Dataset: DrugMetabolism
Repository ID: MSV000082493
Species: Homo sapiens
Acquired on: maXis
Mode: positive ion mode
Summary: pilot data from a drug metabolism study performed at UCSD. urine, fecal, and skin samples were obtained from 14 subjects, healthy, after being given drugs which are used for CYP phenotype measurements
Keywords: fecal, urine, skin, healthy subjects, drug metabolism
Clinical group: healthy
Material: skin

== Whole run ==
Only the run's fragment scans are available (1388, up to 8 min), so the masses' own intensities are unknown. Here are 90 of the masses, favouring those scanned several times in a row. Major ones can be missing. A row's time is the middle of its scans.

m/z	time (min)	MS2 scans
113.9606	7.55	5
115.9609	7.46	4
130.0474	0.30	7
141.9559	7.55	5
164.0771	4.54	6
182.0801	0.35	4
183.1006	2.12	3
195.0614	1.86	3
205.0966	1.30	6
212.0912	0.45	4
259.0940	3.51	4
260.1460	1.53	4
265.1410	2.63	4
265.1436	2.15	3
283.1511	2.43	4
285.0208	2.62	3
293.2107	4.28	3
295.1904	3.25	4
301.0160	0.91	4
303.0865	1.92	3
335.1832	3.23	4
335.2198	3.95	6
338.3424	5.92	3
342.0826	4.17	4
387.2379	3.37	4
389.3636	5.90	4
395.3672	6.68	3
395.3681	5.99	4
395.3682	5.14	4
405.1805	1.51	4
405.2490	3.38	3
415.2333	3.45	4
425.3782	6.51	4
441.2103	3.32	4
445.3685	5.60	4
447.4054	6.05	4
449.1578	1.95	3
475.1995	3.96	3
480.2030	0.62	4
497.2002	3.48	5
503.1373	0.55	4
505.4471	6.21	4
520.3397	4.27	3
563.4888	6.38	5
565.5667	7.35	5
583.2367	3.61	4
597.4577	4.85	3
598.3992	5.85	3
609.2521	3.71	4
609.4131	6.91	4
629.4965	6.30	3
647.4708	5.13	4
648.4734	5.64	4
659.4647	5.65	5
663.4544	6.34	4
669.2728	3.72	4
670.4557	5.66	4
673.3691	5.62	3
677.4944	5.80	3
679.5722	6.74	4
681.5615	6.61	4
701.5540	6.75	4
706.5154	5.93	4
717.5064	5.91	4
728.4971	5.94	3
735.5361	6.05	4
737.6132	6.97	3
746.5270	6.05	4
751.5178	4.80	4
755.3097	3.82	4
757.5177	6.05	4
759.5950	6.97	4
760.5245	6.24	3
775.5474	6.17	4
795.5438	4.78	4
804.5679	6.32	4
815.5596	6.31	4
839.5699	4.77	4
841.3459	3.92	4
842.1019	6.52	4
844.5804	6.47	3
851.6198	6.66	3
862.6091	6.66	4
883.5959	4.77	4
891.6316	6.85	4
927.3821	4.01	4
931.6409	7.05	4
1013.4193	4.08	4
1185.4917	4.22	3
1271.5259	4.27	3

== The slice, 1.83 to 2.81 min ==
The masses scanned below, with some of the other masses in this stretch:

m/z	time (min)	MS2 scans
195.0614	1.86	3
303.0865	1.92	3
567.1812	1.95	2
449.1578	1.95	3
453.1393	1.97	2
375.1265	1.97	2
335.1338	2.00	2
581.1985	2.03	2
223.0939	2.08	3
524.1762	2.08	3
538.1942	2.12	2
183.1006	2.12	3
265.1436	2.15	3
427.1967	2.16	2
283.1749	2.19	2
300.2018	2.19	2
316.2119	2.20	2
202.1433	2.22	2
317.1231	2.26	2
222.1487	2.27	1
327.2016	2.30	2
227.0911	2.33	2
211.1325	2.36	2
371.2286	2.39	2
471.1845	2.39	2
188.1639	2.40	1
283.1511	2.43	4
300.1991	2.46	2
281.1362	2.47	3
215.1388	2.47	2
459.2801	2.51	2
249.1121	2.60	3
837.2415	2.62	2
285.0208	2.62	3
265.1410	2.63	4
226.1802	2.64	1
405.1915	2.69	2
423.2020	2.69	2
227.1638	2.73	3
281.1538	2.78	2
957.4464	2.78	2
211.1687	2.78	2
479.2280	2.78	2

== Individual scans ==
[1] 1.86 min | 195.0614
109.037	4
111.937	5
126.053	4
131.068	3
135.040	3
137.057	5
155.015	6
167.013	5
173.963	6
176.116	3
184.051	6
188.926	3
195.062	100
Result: Tentative composition C8H12NaO4+. This scan alone may not settle the call.

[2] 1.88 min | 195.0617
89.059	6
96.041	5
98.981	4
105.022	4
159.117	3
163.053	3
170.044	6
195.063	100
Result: Tentative composition C8H12NaO4+. This scan alone may not settle the call.

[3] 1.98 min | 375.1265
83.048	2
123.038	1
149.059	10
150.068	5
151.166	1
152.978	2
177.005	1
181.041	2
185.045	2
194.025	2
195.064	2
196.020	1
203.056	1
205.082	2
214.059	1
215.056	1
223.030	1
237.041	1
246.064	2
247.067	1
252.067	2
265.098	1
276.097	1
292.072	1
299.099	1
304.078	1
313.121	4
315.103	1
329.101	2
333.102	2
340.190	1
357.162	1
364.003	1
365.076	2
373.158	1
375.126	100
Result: Tentative composition C14H24NaO10+. This spectrum alone may not be enough to confirm it.
Annotated peaks:
149.059: C9H9O2+
152.978: C4H2NaO5+
185.045: C8H9O5+
205.082: C10H14NaO3+
215.056: C9H11O6+
247.067: C6H15O10+
299.099: C10H19O10+
313.121: C13H22NaO7+
315.103: C12H20NaO8+
375.126: precursor

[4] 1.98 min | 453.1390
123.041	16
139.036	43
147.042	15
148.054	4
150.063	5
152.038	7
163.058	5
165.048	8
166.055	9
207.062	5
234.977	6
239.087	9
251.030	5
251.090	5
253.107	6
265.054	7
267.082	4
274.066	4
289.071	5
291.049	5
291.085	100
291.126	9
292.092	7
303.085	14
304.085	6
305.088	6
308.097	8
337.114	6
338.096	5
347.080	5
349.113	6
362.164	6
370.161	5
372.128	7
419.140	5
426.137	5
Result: Likely formula C21H24O11 ([M+H]+, ion C21H25O11+). Class: Flavonoids.
Candidates for C21H24O11 [M+H]+, with the chance of each:
Catechin 7-O-glucopyranoside, OCC1OC(Oc2cc(O)c3c(c2)OC(c2ccc(O)c(O)c2)C(O)C3)C(O)C(O)C1O: 0.20
Catechin-5-O-glucoside, OCC1OC(Oc2cc(O)cc3c2CC(O)C(c2ccc(O)c(O)c2)O3)C(O)C(O)C1O: 0.18
Catechin 3-O-glucose, OCC1OC(OC2Cc3c(O)cc(O)cc3OC2c2ccc(O)c(O)c2)C(O)C(O)C1O: 0.06
OCC1OC(Oc2cc(O)c3c(c2)OC(c2cc(O)cc(O)c2)C(O)C3)C(O)C(O)C1O: 0.04
other: 0.52
Annotated peaks:
163.058: C6H11O5+
239.087: C19H11+
251.090: C13H15O5+
253.107: C13H17O5+
265.054: C9H13O9+
289.071: C15H13O6+
291.049: C14H11O7+
291.085: C15H15O6+
303.085: C16H15O6+
305.088: C12H17O9+
337.114: C13H21O10+
349.113: C14H21O10+

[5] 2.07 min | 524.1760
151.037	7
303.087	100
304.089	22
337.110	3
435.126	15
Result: Likely formula C24H26O12 ([M+NH4]+, ion C24H30NO12+).
Annotated peaks:
151.037: C8H7O3+
303.087: C16H15O6+
435.126: C21H23O10+

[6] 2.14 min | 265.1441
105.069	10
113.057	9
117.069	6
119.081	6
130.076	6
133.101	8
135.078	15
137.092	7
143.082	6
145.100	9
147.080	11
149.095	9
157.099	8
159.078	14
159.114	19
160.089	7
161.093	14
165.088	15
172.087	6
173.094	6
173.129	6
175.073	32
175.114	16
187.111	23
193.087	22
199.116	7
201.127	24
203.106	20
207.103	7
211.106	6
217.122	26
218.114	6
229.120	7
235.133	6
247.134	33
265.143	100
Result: Composition C15H21O4+; not identified further.
Annotated peaks:
105.069: C8H9+
117.069: C9H9+
133.101: C10H13+
145.100: C11H13+
147.080: C10H11O+
149.095: C10H13O+
157.099: C12H13+
173.094: C12H13O+
175.073: C11H11O2+
187.111: C13H15O+
201.127: C14H17O+
203.106: C13H15O2+
217.122: C14H17O2+
229.120: C15H17O2+
235.133: C14H19O3+
247.134: C15H19O3+
265.143: precursor

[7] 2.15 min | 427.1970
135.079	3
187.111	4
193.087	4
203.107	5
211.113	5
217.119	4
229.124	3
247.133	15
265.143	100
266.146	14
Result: Likely formula C21H30O9 ([M+H]+, ion C21H31O9+).
Annotated peaks:
203.107: C13H15O2+
247.133: C15H19O3+
265.143: C15H21O4+

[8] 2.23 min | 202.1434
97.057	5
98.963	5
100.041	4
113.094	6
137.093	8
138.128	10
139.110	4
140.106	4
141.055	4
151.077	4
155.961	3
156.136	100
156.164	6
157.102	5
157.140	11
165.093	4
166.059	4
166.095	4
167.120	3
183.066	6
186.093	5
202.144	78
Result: Likely formula C10H19NO3 ([M+H]+, ion C10H20NO3+).
Annotated peaks:
113.094: C7H13O+
138.128: C9H16N+
156.136: C9H18NO+
202.144: precursor

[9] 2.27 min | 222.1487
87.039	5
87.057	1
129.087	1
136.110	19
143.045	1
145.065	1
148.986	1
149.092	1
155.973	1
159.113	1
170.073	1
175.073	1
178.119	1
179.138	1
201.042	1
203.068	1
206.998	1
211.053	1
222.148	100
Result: Tentative composition C13H20NO2+.
Annotated peaks:
136.110: C9H14N+
145.065: C10H9O+
222.148: precursor

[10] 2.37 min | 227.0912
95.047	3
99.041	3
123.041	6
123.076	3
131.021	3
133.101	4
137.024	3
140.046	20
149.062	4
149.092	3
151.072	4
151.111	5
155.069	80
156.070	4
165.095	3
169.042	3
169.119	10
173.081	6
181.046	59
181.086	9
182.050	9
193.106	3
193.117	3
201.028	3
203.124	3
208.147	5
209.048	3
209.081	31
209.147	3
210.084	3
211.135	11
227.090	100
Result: Likely formula C11H14O5 ([M+H]+, ion C11H15O5+). Class: Organooxygen compounds.
Candidates for C11H14O5 [M+H]+, with the chance of each:
COc1cc(C(=O)CCO)cc(OC)c1O: 0.33
3-hydroxy-1-(2-hydroxy-4,5-dimethoxyphenyl)propan-1-one, COc1cc(O)c(C(=O)CCO)cc1OC: 0.15
3-hydroxy-1-(3-hydroxy-4,5-dimethoxyphenyl)propan-1-one, COc1cc(C(=O)CCO)cc(O)c1OC: 0.06
3-hydroxy-1-(2-hydroxy-4,6-dimethoxyphenyl)propan-1-one, COc1cc(O)c(C(=O)CCO)c(OC)c1: 0.03
other: 0.43
Annotated peaks:
155.069: C8H11O3+
173.081: C8H13O4+
181.086: C10H13O3+
209.081: C11H13O4+
227.090: precursor

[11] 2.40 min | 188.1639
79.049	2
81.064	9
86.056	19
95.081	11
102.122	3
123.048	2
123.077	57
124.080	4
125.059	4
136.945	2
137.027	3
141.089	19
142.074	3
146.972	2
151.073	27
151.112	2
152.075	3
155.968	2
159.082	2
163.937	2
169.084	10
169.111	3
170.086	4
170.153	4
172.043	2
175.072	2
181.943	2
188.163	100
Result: Tentative composition C10H22NO2+. This spectrum alone may not be enough to confirm it.

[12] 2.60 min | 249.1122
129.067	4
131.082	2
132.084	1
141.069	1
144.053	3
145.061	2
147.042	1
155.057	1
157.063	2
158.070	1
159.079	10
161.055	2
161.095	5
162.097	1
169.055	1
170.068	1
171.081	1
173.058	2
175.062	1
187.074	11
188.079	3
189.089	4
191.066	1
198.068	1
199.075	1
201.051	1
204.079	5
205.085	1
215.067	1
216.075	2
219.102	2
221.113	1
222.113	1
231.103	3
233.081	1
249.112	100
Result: Composition C14H17O4+; not identified further.
Annotated peaks:
141.069: C11H9+
147.042: C9H7O2+
157.063: C11H9O+
159.079: C11H11O+
161.095: C11H13O+
171.081: C12H11O+
173.058: C11H9O2+
187.074: C12H11O2+
189.089: C12H13O2+
199.075: C13H11O2+
205.085: C12H13O3+
215.067: C13H11O3+
219.102: C13H15O3+
231.103: C14H15O3+
233.081: C13H13O4+
249.112: precursor

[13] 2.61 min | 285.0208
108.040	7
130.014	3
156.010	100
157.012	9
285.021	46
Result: Sulfachloropyridazine, Nc1ccc(S(=O)(=O)Nc2ccc(Cl)nn2)cc1; C10H9ClN4O2S, [M+H]+. No standard was run. Class: Benzene and substituted derivatives.
Candidates for C10H9ClN4O2S [M+H]+, with the chance of each:
Sulfachloropyridazine, Nc1ccc(S(=O)(=O)Nc2ccc(Cl)nn2)cc1: 0.90
Sulfaclozine, Nc1ccc(S(=O)(=O)Nc2cncc(Cl)n2)cc1: 0.04
other: 0.06

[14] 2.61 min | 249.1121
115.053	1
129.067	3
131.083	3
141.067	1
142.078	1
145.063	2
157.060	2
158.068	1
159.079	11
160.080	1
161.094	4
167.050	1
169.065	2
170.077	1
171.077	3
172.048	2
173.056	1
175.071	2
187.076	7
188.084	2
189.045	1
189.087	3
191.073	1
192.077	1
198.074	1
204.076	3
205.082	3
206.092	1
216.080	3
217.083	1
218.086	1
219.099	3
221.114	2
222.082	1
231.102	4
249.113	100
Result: Composition C14H17O4+; not identified further.
Annotated peaks:
115.053: C9H7+
145.063: C10H9O+
159.079: C11H11O+
161.094: C11H13O+
169.065: C12H9O+
187.076: C12H11O2+
219.099: C13H15O3+
231.102: C14H15O3+
249.113: precursor

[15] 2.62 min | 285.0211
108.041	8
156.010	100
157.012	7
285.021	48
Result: Sulfachloropyridazine, Nc1ccc(S(=O)(=O)Nc2ccc(Cl)nn2)cc1; C10H9ClN4O2S, [M+H]+. No standard was run. Class: Benzene and substituted derivatives.
Candidates for C10H9ClN4O2S [M+H]+, with the chance of each:
Sulfachloropyridazine, Nc1ccc(S(=O)(=O)Nc2ccc(Cl)nn2)cc1: 0.90
Sulfaclozine, Nc1ccc(S(=O)(=O)Nc2cncc(Cl)n2)cc1: 0.04
other: 0.06

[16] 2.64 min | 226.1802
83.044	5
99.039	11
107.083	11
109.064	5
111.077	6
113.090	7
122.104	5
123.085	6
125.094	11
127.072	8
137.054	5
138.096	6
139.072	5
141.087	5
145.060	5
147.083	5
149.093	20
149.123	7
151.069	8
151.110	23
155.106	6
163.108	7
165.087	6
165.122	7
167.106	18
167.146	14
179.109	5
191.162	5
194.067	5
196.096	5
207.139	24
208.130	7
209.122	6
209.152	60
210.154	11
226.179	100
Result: Tentative composition C13H24NO2+.

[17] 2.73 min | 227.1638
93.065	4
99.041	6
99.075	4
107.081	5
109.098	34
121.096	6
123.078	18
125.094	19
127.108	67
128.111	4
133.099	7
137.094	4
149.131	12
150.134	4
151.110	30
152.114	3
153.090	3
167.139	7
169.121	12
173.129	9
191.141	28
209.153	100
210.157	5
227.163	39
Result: Likely formula C13H22O3 ([M+H]+, ion C13H23O3+).
Annotated peaks:
123.078: C8H11O+
133.099: C10H13+
137.094: C9H13O+
149.131: C11H17+
151.110: C10H15O+
169.121: C10H17O2+
191.141: C13H19O+
209.153: C13H21O2+
227.163: precursor

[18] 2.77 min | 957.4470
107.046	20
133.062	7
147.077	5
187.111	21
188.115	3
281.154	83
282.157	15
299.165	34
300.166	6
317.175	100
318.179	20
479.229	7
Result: Composition C50H69O18+; not identified further.
Annotated peaks:
187.111: C13H15O+
281.154: C19H21O2+
299.165: C19H23O3+
317.175: C19H25O4+

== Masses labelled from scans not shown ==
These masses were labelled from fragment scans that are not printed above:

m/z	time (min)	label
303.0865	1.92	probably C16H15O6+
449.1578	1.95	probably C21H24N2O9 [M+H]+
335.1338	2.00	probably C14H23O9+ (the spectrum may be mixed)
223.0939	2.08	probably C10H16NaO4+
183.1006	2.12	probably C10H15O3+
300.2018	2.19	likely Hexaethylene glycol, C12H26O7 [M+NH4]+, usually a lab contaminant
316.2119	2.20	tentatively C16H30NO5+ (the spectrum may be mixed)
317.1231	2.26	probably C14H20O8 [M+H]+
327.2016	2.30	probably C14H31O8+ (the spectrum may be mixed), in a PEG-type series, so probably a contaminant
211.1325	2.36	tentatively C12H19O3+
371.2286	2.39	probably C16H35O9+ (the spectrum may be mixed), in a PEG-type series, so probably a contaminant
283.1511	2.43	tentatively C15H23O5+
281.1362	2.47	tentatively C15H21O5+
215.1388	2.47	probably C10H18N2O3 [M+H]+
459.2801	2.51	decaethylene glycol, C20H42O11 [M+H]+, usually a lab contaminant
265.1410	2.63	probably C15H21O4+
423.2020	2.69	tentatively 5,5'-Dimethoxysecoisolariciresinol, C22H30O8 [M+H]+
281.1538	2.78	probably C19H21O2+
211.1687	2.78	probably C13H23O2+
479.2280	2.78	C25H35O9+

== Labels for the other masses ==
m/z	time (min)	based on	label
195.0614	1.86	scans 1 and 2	tentatively C8H12NaO4+
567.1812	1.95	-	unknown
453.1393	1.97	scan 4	probably C21H24O11 [M+H]+
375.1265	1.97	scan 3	tentatively C14H24NaO10+
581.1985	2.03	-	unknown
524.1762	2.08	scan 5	probably C24H26O12 [M+NH4]+
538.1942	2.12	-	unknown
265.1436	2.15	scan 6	C15H21O4+
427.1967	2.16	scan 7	probably C21H30O9 [M+H]+
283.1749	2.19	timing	probably [M+H]+ of the molecule that gives 300.2018 (likely Hexaethylene glycol), usually a lab contaminant
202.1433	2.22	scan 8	probably C10H19NO3 [M+H]+
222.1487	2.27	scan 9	tentatively C13H20NO2+
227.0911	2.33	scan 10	probably C11H14O5 [M+H]+
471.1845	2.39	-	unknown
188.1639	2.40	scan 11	tentatively C10H22NO2+
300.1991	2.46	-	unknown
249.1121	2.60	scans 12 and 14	C14H17O4+
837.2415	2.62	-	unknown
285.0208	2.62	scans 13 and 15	Sulfachloropyridazine, C10H9ClN4O2S [M+H]+, often an added standard
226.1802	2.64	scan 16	tentatively C13H24NO2+
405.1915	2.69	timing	probably [M+H-H2O]+ of the molecule that gives 423.2020 (tentatively 5,5'-Dimethoxysecoisolariciresinol)
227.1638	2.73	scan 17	probably C13H22O3 [M+H]+
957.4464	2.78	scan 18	C50H69O18+

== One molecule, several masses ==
- At 2.19 min, 2 masses probably come from one molecule, likely Hexaethylene glycol (C12H26O7), usually a lab contaminant: 300.2018 [M+NH4]+ and 283.1749 [M+H]+.
- At 2.69 min, 2 masses probably come from one molecule, tentatively 5,5'-Dimethoxysecoisolariciresinol (C22H30O8): 423.2020 [M+H]+ and 405.1915 [M+H-H2O]+.